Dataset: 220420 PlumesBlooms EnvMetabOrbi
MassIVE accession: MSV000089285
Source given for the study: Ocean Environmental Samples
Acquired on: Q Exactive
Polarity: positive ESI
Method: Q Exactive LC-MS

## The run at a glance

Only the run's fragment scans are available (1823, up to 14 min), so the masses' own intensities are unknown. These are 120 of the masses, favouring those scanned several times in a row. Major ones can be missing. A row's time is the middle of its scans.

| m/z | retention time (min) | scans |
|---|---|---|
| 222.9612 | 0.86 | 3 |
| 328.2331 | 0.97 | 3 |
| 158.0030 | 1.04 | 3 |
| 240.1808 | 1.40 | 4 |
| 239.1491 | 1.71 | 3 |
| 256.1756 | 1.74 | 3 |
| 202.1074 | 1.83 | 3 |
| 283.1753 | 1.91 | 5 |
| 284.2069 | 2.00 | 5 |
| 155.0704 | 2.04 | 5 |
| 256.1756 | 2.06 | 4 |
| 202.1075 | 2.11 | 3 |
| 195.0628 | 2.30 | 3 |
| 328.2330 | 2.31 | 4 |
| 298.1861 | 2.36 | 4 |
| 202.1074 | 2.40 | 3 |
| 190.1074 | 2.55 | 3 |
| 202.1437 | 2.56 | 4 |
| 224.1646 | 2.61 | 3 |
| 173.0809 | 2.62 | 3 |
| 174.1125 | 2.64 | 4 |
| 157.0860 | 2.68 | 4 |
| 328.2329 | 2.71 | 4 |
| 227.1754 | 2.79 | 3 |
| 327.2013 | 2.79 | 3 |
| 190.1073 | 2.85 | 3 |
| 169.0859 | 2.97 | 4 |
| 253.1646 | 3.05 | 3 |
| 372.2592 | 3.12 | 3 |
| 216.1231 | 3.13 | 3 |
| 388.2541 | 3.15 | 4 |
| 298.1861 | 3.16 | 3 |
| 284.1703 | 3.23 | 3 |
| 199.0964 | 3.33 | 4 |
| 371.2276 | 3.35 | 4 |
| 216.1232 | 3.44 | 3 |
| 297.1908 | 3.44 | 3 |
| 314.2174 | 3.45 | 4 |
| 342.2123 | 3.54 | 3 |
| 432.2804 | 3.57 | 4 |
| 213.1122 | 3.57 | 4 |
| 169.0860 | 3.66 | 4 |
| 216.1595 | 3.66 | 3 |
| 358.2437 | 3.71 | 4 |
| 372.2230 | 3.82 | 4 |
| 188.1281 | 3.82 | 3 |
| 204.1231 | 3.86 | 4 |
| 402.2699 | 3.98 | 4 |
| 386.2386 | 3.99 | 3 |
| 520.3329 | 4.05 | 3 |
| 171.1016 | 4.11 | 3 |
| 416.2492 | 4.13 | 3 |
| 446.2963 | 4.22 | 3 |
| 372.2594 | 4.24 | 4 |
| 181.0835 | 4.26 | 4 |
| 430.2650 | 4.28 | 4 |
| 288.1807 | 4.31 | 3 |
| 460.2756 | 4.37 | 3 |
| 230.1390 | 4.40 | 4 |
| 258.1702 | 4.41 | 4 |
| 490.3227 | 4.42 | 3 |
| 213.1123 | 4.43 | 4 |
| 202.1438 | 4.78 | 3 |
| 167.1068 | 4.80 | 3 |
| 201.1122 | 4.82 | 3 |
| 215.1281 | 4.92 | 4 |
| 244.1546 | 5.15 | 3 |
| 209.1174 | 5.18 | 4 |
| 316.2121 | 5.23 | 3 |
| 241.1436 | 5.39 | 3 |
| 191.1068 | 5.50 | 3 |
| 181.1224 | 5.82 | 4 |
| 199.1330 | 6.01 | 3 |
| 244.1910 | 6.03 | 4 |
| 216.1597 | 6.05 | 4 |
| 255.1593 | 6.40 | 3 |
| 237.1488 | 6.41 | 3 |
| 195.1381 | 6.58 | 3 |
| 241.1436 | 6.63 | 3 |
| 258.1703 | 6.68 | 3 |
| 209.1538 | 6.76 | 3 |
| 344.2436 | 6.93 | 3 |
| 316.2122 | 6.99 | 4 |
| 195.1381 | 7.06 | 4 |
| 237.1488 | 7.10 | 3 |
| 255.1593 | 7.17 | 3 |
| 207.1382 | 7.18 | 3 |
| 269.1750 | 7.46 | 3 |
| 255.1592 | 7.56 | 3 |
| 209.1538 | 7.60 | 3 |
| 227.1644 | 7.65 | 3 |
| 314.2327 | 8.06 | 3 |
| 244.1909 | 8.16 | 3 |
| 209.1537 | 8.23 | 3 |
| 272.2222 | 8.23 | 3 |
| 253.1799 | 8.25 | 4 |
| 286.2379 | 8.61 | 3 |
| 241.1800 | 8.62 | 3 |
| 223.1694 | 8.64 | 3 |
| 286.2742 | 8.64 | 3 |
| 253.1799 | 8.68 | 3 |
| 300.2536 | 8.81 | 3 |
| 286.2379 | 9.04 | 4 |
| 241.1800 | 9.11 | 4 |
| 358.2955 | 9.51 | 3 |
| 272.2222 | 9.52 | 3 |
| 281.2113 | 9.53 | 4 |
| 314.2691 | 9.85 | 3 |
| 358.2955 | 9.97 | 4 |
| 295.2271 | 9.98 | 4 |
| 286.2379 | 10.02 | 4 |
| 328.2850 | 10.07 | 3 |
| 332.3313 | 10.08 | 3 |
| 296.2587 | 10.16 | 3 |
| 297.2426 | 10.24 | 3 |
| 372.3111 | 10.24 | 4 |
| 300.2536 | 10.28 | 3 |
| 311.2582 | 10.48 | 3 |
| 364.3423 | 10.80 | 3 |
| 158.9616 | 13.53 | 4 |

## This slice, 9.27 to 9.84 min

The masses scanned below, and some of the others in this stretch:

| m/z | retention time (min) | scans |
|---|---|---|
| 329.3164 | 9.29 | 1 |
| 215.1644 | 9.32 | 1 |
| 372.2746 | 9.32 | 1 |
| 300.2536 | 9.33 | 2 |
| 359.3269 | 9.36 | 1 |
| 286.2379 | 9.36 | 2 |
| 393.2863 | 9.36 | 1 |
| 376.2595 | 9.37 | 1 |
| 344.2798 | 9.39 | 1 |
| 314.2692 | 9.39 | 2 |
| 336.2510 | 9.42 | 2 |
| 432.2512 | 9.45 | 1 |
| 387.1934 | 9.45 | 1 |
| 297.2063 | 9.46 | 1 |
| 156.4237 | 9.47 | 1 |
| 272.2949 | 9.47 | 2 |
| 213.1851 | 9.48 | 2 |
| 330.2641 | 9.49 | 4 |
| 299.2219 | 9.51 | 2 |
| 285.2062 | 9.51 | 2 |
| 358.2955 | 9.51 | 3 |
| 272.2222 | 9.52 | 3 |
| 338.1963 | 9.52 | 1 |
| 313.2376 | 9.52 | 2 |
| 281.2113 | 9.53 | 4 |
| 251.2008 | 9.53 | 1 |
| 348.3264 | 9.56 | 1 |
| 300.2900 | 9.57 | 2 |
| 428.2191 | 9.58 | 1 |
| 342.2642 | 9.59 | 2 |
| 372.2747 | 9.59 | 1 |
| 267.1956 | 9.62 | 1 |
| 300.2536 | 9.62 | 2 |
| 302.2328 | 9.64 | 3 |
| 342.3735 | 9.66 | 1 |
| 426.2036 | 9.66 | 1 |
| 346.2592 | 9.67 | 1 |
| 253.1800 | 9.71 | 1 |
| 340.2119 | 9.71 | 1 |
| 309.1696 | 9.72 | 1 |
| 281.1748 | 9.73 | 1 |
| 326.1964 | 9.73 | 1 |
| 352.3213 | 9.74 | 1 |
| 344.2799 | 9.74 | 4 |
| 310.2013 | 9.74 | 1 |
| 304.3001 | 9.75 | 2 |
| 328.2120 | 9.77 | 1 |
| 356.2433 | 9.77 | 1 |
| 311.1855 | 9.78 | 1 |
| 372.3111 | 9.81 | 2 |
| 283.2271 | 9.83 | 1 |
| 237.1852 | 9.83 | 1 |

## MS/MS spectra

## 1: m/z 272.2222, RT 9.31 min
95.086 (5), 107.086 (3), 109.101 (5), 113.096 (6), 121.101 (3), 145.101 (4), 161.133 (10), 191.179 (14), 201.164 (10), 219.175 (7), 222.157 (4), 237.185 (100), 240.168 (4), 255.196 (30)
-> C15H30NO3+; most likely C15H26O3 as [M+NH4]+. No structure assigned.
Fragment ions:
- 95.086 C7H11+ (loss of C8H19NO3)
- 109.101 C8H13+ (loss of C7H17NO3)
- 113.096 C7H13O+ (loss of C8H17NO2)
- 145.101 C11H13+
- 161.133 C12H17+
- 191.179 C14H23+
- 201.164 C15H21+
- 219.175 C15H23O+ (loss of 2 H2O + NH3)
- 237.185 C15H25O2+ (loss of H2O + NH3)
- 255.196 C15H27O3+ (loss of NH3)

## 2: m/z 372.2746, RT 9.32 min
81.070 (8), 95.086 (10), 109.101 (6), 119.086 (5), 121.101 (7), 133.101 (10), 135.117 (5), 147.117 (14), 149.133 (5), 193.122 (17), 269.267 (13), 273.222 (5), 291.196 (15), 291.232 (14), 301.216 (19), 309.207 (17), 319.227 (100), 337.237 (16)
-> C20H38NO5+; most likely C20H34O5 as [M+NH4]+. No structure assigned.
Fragment ions:
- 81.070 C6H9+
- 95.086 C7H11+
- 109.101 C8H13+
- 119.086 C9H11+
- 135.117 C10H15+
- 147.117 C11H15+
- 149.133 C11H17+
- 193.122 C12H17O2+
- 273.222 C19H29O+
- 291.196 C18H27O3+
- 291.232 C19H31O2+
- 301.216 C20H29O2+
- 309.207 C18H29O4+
- 319.227 C20H31O3+ (loss of 2 H2O + NH3)
- 337.237 C20H33O4+ (loss of H2O + NH3)

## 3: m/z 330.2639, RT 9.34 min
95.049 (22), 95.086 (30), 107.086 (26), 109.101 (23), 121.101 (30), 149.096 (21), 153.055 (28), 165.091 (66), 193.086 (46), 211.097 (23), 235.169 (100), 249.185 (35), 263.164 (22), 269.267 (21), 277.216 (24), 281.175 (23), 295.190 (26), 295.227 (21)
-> C18H36NO4+; most likely C18H32O4 as [M+NH4]+. No structure assigned.
Fragment ions:
- 95.049 C6H7O+
- 95.086 C7H11+
- 107.086 C8H11+
- 109.101 C8H13+
- 149.096 C10H13O+
- 153.055 C8H9O3+
- 165.091 C10H13O2+
- 235.169 C15H23O2+
- 249.185 C16H25O2+
- 277.216 C18H29O2+ (loss of 2 H2O + NH3)
- 295.227 C18H31O3+ (loss of H2O + NH3)

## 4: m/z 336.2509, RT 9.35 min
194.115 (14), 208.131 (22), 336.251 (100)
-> Best ion formula, uncertain: C18H35NNaO3+.
Fragment ions:
- 194.115 C9H17NNaO2+ (loss of C9H18O)
- 208.131 C10H19NNaO2+ (loss of C8H16O)
- 336.251 C18H35NNaO3+ precursor

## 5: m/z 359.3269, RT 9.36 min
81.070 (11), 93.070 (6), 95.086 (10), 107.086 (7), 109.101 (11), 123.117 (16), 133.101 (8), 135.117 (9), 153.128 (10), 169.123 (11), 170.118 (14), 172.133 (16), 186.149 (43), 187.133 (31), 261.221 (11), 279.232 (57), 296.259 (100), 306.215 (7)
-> Best ion formula, uncertain: C20H43N2O3+. The call may need more than this one scan.
Fragment ions:
- 81.070 C6H9+
- 93.070 C7H9+
- 95.086 C7H11+
- 107.086 C8H11+
- 109.101 C8H13+
- 123.117 C9H15+
- 135.117 C10H15+
- 153.128 C10H17O+
- 169.123 C10H17O2+
- 170.118 C9H16NO2+
- 172.133 C9H18NO2+ (loss of C11H25NO)
- 186.149 C10H20NO2+ (loss of C10H23NO)
- 187.133 C10H19O3+ (loss of C10H24N2)
- 296.259 C18H34NO2+

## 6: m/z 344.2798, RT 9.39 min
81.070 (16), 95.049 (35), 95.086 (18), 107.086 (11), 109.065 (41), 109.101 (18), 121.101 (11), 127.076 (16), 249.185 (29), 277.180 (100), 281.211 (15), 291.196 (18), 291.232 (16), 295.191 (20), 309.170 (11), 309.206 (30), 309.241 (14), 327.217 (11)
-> Best ion formula, uncertain: C19H38NO4+.
Fragment ions:
- 81.070 C6H9+
- 95.049 C6H7O+
- 95.086 C7H11+
- 107.086 C8H11+
- 109.065 C7H9O+
- 109.101 C8H13+
- 127.076 C7H11O2+
- 249.185 C16H25O2+
- 281.211 C17H29O3+
- 291.232 C19H31O2+ (loss of 2 H2O + NH3)

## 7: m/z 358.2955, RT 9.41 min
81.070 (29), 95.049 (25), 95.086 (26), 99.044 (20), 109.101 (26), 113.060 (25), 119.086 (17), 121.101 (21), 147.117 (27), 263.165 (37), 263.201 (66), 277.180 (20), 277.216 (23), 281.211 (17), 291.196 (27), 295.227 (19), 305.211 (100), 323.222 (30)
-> C20H40NO4+; most likely C20H36O4 as [M+NH4]+. No structure assigned.
Fragment ions:
- 81.070 C6H9+
- 95.049 C6H7O+
- 95.086 C7H11+
- 99.044 C5H7O2+
- 109.101 C8H13+
- 113.060 C6H9O2+
- 119.086 C9H11+
- 147.117 C11H15+
- 263.201 C17H27O2+
- 277.216 C18H29O2+
- 281.211 C17H29O3+
- 295.227 C18H31O3+

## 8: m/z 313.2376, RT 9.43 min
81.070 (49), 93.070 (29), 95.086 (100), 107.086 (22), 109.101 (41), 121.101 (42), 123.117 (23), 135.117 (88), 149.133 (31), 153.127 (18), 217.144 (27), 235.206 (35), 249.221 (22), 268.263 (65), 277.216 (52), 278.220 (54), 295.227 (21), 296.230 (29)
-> C18H33O4+; most likely C18H32O4 as [M+H]+. No structure assigned.
Fragment ions:
- 81.070 C6H9+
- 93.070 C7H9+
- 95.086 C7H11+
- 107.086 C8H11+
- 109.101 C8H13+
- 123.117 C9H15+ (loss of C9H18O4)
- 135.117 C10H15+ (loss of C8H18O4)
- 149.133 C11H17+ (loss of C7H16O4)
- 153.127 C10H17O+ (loss of C8H16O3)
- 217.144 C11H21O4+ (loss of C7H12)
- 235.206 C16H27O+ (loss of C2H6O3)
- 249.221 C17H29O+ (loss of CH2O2 + H2O)
- 277.216 C18H29O2+ (loss of 2 H2O)
- 295.227 C18H31O3+ (loss of H2O)

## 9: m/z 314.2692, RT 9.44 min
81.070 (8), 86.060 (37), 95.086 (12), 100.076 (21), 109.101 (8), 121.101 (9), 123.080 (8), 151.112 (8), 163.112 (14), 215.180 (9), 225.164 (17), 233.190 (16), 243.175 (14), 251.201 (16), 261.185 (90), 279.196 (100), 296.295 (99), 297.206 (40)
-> Ion formula C18H36NO3+; adduct and structure open. This scan alone may not settle the call. Much of the strong signal is not assigned to this ion.

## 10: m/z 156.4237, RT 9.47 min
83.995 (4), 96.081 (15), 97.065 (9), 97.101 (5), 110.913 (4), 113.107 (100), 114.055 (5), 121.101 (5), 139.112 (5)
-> Unassigned.

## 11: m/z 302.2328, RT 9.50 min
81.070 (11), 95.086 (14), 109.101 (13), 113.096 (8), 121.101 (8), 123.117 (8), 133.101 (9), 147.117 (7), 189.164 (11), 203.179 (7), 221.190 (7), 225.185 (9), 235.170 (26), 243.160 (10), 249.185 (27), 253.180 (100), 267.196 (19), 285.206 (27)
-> Ion formula C16H32NO4+; adduct and structure open.
Fragment ions:
- 81.070 C6H9+
- 95.086 C7H11+
- 109.101 C8H13+ (loss of C8H19NO4)
- 113.096 C7H13O+ (loss of C9H19NO3)
- 123.117 C9H15+ (loss of C7H17NO4)
- 147.117 C11H15+
- 189.164 C14H21+
- 203.179 C15H23+
- 221.190 C15H25O+
- 225.185 C14H25O2+ (loss of C2H7NO2)
- 235.170 C15H23O2+
- 243.160 C13H23O4+ (loss of C3H9N)
- 249.185 C16H25O2+ (loss of 2 H2O + NH3)
- 253.180 C15H25O3+
- 267.196 C16H27O3+ (loss of H2O + NH3)
- 285.206 C16H29O4+ (loss of NH3)

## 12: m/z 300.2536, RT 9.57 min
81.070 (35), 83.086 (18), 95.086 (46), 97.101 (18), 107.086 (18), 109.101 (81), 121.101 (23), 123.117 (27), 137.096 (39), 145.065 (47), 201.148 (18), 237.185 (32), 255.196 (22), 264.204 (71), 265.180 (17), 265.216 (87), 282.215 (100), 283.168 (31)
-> C17H34NO3+; most likely C17H30O3 as [M+NH4]+. No structure assigned.
Fragment ions:
- 81.070 C6H9+
- 83.086 C6H11+
- 95.086 C7H11+
- 97.101 C7H13+
- 107.086 C8H11+
- 109.101 C8H13+ (loss of C9H21NO3)
- 123.117 C9H15+ (loss of C8H19NO3)
- 137.096 C9H13O+
- 201.148 C11H21O3+ (loss of C6H13N)
- 237.185 C15H25O2+
- 255.196 C15H27O3+ (loss of C2H7N)
- 265.216 C17H29O2+ (loss of H2O + NH3)

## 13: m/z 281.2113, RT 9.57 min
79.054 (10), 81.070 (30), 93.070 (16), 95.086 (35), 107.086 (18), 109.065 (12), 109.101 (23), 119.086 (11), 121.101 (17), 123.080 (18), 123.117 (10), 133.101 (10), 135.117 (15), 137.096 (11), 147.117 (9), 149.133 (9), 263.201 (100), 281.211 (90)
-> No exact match. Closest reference: FA 18:2;O3 ([M+H-2H2O]+ 293.2111), shifted by -12.0000 (-C). That gives C17H29O3+. Treat the relationship as a lead only.
Fragment ions:
- 79.054 C6H7+
- 81.070 C6H9+
- 93.070 C7H9+ (loss of C10H20O3)
- 95.086 C7H11+ (loss of C10H18O3)
- 107.086 C8H11+ (loss of C9H18O3)
- 109.065 C7H9O+ (loss of C10H20O2)
- 109.101 C8H13+ (loss of C9H16O3)
- 119.086 C9H11+ (loss of C8H18O3)
- 123.080 C8H11O+ (loss of C9H18O2)
- 123.117 C9H15+ (loss of C8H14O3)
- 135.117 C10H15+ (loss of C7H14O3)
- 137.096 C9H13O+ (loss of C8H16O2)
- 147.117 C11H15+ (loss of C6H14O3)
- 149.133 C11H17+ (loss of C6H12O3)
- 263.201 C17H27O2+ (loss of H2O)
- 281.211 C17H29O3+ precursor

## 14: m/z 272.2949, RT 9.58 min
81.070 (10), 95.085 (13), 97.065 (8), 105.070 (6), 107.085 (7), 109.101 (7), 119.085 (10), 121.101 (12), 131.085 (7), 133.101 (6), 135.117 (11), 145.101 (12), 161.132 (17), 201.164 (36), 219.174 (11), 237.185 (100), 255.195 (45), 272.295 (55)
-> Best ion formula, uncertain: C17H38NO+. The call may need more than this one scan. Much of the strong signal is not assigned to this ion.

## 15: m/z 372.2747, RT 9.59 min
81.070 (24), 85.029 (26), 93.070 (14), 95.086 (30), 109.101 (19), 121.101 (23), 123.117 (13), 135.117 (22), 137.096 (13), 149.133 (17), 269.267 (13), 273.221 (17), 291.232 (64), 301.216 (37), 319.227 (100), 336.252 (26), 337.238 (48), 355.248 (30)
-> C20H38NO5+; most likely C20H34O5 as [M+NH4]+. No structure assigned.
Fragment ions:
- 81.070 C6H9+
- 85.029 C4H5O2+
- 93.070 C7H9+
- 95.086 C7H11+
- 109.101 C8H13+
- 123.117 C9H15+
- 135.117 C10H15+
- 137.096 C9H13O+
- 149.133 C11H17+
- 273.221 C19H29O+
- 291.232 C19H31O2+
- 301.216 C20H29O2+
- 319.227 C20H31O3+ (loss of 2 H2O + NH3)
- 337.238 C20H33O4+ (loss of H2O + NH3)
- 355.248 C20H35O5+ (loss of NH3)

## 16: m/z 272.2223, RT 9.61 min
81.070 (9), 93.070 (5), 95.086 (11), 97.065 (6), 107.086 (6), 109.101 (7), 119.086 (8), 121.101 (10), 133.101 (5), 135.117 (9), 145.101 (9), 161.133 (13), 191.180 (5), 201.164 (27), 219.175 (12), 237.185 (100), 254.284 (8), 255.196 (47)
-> C15H30NO3+; most likely C15H26O3 as [M+NH4]+. No structure assigned.
Fragment ions:
- 81.070 C6H9+ (loss of C9H21NO3)
- 93.070 C7H9+
- 95.086 C7H11+ (loss of C8H19NO3)
- 97.065 C6H9O+ (loss of C9H21NO2)
- 107.086 C8H11+
- 109.101 C8H13+ (loss of C7H17NO3)
- 119.086 C9H11+
- 135.117 C10H15+
- 145.101 C11H13+
- 161.133 C12H17+
- 191.180 C14H23+
- 201.164 C15H21+
- 219.175 C15H23O+ (loss of 2 H2O + NH3)
- 237.185 C15H25O2+ (loss of H2O + NH3)
- 255.196 C15H27O3+ (loss of NH3)

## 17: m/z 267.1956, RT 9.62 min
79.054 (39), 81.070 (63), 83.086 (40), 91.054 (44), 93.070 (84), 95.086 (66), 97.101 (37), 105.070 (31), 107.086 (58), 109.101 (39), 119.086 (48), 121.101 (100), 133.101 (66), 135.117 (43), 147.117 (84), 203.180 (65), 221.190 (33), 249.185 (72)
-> Ion formula C16H27O3+; adduct and structure open.
Fragment ions:
- 79.054 C6H7+ (loss of C10H20O3)
- 81.070 C6H9+ (loss of C10H18O3)
- 83.086 C6H11+ (loss of C10H16O3)
- 91.054 C7H7+ (loss of C9H20O3)
- 93.070 C7H9+ (loss of C9H18O3)
- 95.086 C7H11+ (loss of C9H16O3)
- 97.101 C7H13+ (loss of C9H14O3)
- 105.070 C8H9+ (loss of C8H18O3)
- 107.086 C8H11+ (loss of C8H16O3)
- 109.101 C8H13+ (loss of C8H14O3)
- 119.086 C9H11+ (loss of C7H16O3)
- 135.117 C10H15+ (loss of C6H12O3)
- 147.117 C11H15+ (loss of C5H12O3)
- 203.180 C15H23+ (loss of CH2O2 + H2O)
- 221.190 C15H25O+ (loss of CH2O2)
- 249.185 C16H25O2+ (loss of H2O)

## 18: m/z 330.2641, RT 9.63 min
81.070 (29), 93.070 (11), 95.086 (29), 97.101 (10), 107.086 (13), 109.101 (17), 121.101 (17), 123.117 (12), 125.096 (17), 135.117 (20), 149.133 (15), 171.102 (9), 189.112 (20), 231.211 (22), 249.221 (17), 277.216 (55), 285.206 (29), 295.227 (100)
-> Ion formula C18H36NO4+; adduct and structure open.
Fragment ions:
- 81.070 C6H9+
- 93.070 C7H9+
- 95.086 C7H11+
- 97.101 C7H13+
- 107.086 C8H11+
- 109.101 C8H13+
- 123.117 C9H15+
- 125.096 C8H13O+
- 135.117 C10H15+
- 149.133 C11H17+
- 171.102 C9H15O3+ (loss of C9H21NO)
- 189.112 C9H17O4+ (loss of C9H19N)
- 231.211 C17H27+
- 249.221 C17H29O+
- 277.216 C18H29O2+ (loss of 2 H2O + NH3)
- 285.206 C16H29O4+ (loss of C2H7N)
- 295.227 C18H31O3+ (loss of H2O + NH3)

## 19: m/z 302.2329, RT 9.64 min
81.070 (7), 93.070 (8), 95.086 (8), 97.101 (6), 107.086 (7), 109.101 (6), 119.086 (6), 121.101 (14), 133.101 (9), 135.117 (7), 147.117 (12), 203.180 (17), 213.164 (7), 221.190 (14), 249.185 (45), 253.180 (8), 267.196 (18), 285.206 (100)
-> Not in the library, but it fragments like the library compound (NC(CCCCCC(=O)O)CCCCC(=O)O) offset by +56.0626 = +C4H8. Likely C16H31NO4, observed as [M+H]+. Treat the relationship as a lead only.
Fragment ions:
- 81.070 C6H9+
- 93.070 C7H9+
- 95.086 C7H11+
- 107.086 C8H11+
- 109.101 C8H13+ (loss of C8H19NO4)
- 119.086 C9H11+
- 135.117 C10H15+
- 147.117 C11H15+
- 203.180 C15H23+
- 213.164 C16H21+
- 221.190 C15H25O+
- 249.185 C16H25O2+ (loss of 2 H2O + NH3)
- 267.196 C16H27O3+ (loss of H2O + NH3)
- 285.206 C16H29O4+ (loss of NH3)

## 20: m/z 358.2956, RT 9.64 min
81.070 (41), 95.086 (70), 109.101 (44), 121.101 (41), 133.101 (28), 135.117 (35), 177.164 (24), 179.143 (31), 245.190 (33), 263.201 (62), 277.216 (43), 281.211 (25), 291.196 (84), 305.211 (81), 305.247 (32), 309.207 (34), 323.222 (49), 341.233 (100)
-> Best ion formula, uncertain: C20H40NO4+. This scan alone may not settle the call.
Fragment ions:
- 81.070 C6H9+
- 95.086 C7H11+
- 109.101 C8H13+
- 135.117 C10H15+
- 177.164 C13H21+
- 179.143 C12H19O+
- 245.190 C17H25O+
- 263.201 C17H27O2+
- 277.216 C18H29O2+
- 281.211 C17H29O3+
- 305.247 C20H33O2+ (loss of 2 H2O + NH3)

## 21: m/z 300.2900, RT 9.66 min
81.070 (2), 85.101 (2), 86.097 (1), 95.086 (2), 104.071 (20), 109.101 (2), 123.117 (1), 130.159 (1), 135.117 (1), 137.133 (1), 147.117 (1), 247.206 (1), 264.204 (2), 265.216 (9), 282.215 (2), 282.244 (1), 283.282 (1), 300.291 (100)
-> C18H38NO2+; most likely C18H37NO2 as [M+H]+. No structure assigned.
Fragment ions:
- 81.070 C6H9+
- 85.101 C6H13+
- 86.097 C5H12N+
- 95.086 C7H11+
- 104.071 C4H10NO2+ (loss of C14H28)
- 109.101 C8H13+
- 123.117 C9H15+
- 130.159 C8H20N+ (loss of C10H18O2)
- 135.117 C10H15+
- 300.291 C18H38NO2+ precursor

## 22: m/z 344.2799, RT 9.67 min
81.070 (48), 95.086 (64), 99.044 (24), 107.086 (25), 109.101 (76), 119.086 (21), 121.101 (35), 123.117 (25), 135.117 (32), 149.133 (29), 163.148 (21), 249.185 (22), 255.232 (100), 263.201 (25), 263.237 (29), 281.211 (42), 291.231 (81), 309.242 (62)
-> Ion formula C19H38NO4+; adduct and structure open.
Fragment ions:
- 81.070 C6H9+
- 95.086 C7H11+
- 99.044 C5H7O2+
- 107.086 C8H11+
- 109.101 C8H13+
- 119.086 C9H11+
- 123.117 C9H15+
- 135.117 C10H15+
- 149.133 C11H17+
- 163.148 C12H19+
- 249.185 C16H25O2+
- 255.232 C16H31O2+ (loss of C3H7NO2)
- 263.201 C17H27O2+
- 263.237 C18H31O+
- 281.211 C17H29O3+
- 291.231 C19H31O2+ (loss of 2 H2O + NH3)
- 309.242 C19H33O3+ (loss of H2O + NH3)

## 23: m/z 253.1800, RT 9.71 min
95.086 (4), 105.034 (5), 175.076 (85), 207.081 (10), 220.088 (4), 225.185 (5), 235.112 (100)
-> Ion formula C15H25O3+; adduct and structure open. This scan alone may not settle the call. Much of the strong signal is not assigned to this ion.

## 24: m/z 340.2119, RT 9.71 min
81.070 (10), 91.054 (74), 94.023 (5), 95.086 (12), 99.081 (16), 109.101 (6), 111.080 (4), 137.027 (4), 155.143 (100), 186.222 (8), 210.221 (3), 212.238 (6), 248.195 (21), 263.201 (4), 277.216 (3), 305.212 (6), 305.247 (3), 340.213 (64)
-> Best ion formula, uncertain: C18H30NO5+. This scan alone may not settle the call.
Fragment ions:
- 81.070 C6H9+
- 91.054 C7H7+
- 95.086 C7H11+
- 99.081 C6H11O+
- 109.101 C8H13+
- 155.143 C10H19O+ (loss of C8H11NO4)
- 263.201 C17H27O2+ (loss of CH3NO3)
- 340.213 C18H30NO5+ precursor

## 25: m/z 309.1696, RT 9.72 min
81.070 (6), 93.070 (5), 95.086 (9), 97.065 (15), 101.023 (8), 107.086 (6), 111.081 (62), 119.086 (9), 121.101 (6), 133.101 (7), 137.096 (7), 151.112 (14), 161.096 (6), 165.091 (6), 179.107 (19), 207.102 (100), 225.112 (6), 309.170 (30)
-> Ion formula C17H25O5+; adduct and structure open.
Fragment ions:
- 81.070 C6H9+
- 93.070 C7H9+
- 95.086 C7H11+
- 97.065 C6H9O+
- 101.023 C4H5O3+
- 107.086 C8H11+
- 111.081 C7H11O+ (loss of C10H14O4)
- 119.086 C9H11+ (loss of C8H14O5)
- 137.096 C9H13O+ (loss of C8H12O4)
- 151.112 C10H15O+ (loss of C7H10O4)
- 161.096 C11H13O+ (loss of C6H12O4)
- 165.091 C10H13O2+ (loss of C7H12O3)
- 179.107 C11H15O2+ (loss of C6H10O3)
- 207.102 C12H15O3+ (loss of C5H10O2)
- 225.112 C12H17O4+ (loss of C5H8O)
- 309.170 C17H25O5+ precursor

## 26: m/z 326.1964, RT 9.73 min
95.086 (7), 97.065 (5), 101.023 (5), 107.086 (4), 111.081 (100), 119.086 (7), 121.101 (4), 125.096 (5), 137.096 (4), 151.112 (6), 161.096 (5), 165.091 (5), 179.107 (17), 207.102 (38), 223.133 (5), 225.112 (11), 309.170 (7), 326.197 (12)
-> Best ion formula, uncertain: C17H28NO5+.
Fragment ions:
- 95.086 C7H11+
- 97.065 C6H9O+
- 101.023 C4H5O3+
- 107.086 C8H11+
- 111.081 C7H11O+
- 119.086 C9H11+
- 125.096 C8H13O+
- 137.096 C9H13O+ (loss of C8H15NO4)
- 151.112 C10H15O+ (loss of C7H13NO4)
- 161.096 C11H13O+ (loss of C6H15NO4)
- 165.091 C10H13O2+ (loss of C7H15NO3)
- 179.107 C11H15O2+ (loss of C6H13NO3)
- 207.102 C12H15O3+ (loss of C5H13NO2)
- 223.133 C13H19O3+ (loss of C4H9NO2)
- 225.112 C12H17O4+ (loss of C5H11NO)
- 309.170 C17H25O5+ (loss of NH3)
- 326.197 C17H28NO5+ precursor

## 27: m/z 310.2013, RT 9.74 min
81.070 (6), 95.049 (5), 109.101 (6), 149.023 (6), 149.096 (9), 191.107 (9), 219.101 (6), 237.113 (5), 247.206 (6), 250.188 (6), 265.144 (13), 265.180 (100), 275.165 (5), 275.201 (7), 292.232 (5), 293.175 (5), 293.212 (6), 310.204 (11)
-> Ion formula C17H28NO4+; adduct and structure open.
Fragment ions:
- 81.070 C6H9+
- 95.049 C6H7O+
- 109.101 C8H13+
- 149.023 C8H5O3+
- 149.096 C10H13O+ (loss of C7H15NO3)
- 191.107 C12H15O2+ (loss of C5H13NO2)
- 237.113 C13H17O4+ (loss of C4H11N)
- 265.144 C15H21O4+ (loss of C2H7N)
- 265.180 C16H25O3+ (loss of CH3NO)
- 275.165 C17H23O3+ (loss of H2O + NH3)
- 293.175 C17H25O4+ (loss of NH3)
- 310.204 C17H28NO4+ precursor

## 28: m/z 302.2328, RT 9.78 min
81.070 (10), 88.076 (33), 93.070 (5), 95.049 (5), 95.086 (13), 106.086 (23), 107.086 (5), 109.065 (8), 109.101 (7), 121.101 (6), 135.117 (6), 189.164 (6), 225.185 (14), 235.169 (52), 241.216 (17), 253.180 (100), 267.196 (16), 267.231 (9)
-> Ion formula C16H32NO4+; adduct and structure open.
Fragment ions:
- 81.070 C6H9+
- 93.070 C7H9+
- 95.049 C6H7O+
- 95.086 C7H11+
- 107.086 C8H11+
- 109.065 C7H9O+
- 109.101 C8H13+ (loss of C8H19NO4)
- 135.117 C10H15+
- 189.164 C14H21+
- 225.185 C14H25O2+ (loss of C2H7NO2)
- 235.169 C15H23O2+
- 241.216 C15H29O2+ (loss of CH3NO2)
- 253.180 C15H25O3+
- 267.196 C16H27O3+ (loss of H2O + NH3)

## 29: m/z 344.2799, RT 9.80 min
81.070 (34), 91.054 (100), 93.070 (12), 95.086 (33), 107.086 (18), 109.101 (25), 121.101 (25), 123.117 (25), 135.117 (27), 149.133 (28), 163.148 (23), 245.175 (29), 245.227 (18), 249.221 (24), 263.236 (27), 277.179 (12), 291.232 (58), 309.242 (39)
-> Ion formula C19H38NO4+; adduct and structure open.
Fragment ions:
- 81.070 C6H9+
- 91.054 C7H7+
- 93.070 C7H9+
- 95.086 C7H11+
- 107.086 C8H11+
- 109.101 C8H13+
- 123.117 C9H15+
- 135.117 C10H15+
- 149.133 C11H17+
- 163.148 C12H19+
- 245.175 C13H25O4+ (loss of C6H13N)
- 245.227 C18H29+
- 249.221 C17H29O+
- 263.236 C18H31O+
- 291.232 C19H31O2+ (loss of 2 H2O + NH3)
- 309.242 C19H33O3+ (loss of H2O + NH3)

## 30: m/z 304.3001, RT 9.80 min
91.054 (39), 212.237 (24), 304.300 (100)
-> Benzododecinium, CCCCCCCCCCCC[N+](C)(C)Cc1ccccc1 or a close isomer (C21H38N, [M]+). Class: Benzene and substituted derivatives.
Fragment ions:
- 91.054 C7H7+
- 212.237 C14H30N+ (loss of C7H8)
- 304.300 C21H38N+ precursor

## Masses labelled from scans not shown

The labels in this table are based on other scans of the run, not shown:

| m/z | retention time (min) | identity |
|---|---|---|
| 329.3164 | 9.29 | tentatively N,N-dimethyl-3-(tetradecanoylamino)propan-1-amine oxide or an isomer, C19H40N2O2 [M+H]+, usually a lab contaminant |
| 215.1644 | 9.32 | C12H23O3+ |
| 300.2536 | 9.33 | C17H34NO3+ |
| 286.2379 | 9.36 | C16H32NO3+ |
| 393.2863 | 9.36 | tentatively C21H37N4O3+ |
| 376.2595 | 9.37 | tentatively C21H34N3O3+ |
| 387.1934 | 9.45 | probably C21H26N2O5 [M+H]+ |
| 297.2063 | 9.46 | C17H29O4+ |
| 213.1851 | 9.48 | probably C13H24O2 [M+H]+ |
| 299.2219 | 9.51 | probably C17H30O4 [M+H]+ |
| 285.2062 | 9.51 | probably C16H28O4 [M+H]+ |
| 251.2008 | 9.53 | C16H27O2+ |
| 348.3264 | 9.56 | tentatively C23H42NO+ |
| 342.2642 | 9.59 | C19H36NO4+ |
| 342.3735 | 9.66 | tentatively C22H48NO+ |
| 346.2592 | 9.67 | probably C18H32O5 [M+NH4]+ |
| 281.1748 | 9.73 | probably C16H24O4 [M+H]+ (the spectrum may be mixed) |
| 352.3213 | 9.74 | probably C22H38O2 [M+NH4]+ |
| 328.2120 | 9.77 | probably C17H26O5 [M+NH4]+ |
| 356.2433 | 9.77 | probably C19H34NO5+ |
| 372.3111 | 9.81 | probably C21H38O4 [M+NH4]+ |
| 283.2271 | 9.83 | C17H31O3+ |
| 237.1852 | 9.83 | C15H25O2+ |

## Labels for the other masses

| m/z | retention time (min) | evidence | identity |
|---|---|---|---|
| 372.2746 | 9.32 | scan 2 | probably C20H34O5 [M+NH4]+ |
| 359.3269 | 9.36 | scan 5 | tentatively C20H43N2O3+ |
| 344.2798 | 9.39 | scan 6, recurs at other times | tentatively C19H38NO4+ (perhaps background, or a peak's tail) |
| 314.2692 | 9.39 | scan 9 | probably C18H36NO3+ (the spectrum may be mixed) |
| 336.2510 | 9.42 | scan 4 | tentatively C18H35NNaO3+ |
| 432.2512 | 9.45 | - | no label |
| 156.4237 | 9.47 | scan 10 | no label |
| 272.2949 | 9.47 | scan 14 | tentatively C17H38NO+ (the spectrum may be mixed) |
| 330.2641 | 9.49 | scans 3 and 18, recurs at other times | probably C18H32O4 [M+NH4]+ (perhaps background, or a peak's tail) |
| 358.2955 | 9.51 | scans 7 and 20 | probably C20H36O4 [M+NH4]+ |
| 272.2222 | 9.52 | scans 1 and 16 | probably C15H26O3 [M+NH4]+ |
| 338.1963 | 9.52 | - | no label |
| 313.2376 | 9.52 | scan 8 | probably C18H32O4 [M+H]+ |
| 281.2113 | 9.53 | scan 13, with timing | probably [M+H-H2O]+ of the molecule that gives 299.2219 (C17H30O4) |
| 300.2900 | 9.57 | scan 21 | probably C18H37NO2 [M+H]+ |
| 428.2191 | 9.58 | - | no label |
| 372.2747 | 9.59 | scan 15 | probably C20H34O5 [M+NH4]+ |
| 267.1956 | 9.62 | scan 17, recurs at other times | C16H27O3+ (perhaps background, or a peak's tail) |
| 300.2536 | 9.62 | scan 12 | probably C17H30O3 [M+NH4]+ |
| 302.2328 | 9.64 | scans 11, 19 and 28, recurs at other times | probably C16H31NO4 [M+H]+ (perhaps background, or a peak's tail) |
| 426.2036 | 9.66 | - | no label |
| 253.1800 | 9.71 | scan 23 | probably C15H25O3+ (the spectrum may be mixed) |
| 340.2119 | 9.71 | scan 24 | tentatively C18H30NO5+ |
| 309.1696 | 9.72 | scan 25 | C17H25O5+ |
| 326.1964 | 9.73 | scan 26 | tentatively C17H28NO5+ |
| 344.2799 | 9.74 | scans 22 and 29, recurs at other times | C19H38NO4+ (perhaps background, or a peak's tail) |
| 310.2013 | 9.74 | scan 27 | C17H28NO4+ |
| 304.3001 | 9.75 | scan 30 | Benzododecinium or an isomer, C21H38N [M]+, usually a lab contaminant |
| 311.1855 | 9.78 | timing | probably [M+H]+ of the molecule that gives 328.2120 (C17H26O5) |

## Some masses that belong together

- At 9.51 min, 2 masses probably come from one molecule, C17H30O4: 299.2219 [M+H]+ and 281.2113 [M+H-H2O]+.
- At 9.77 min, 2 masses probably come from one molecule, C17H26O5: 328.2120 [M+NH4]+ and 311.1855 [M+H]+.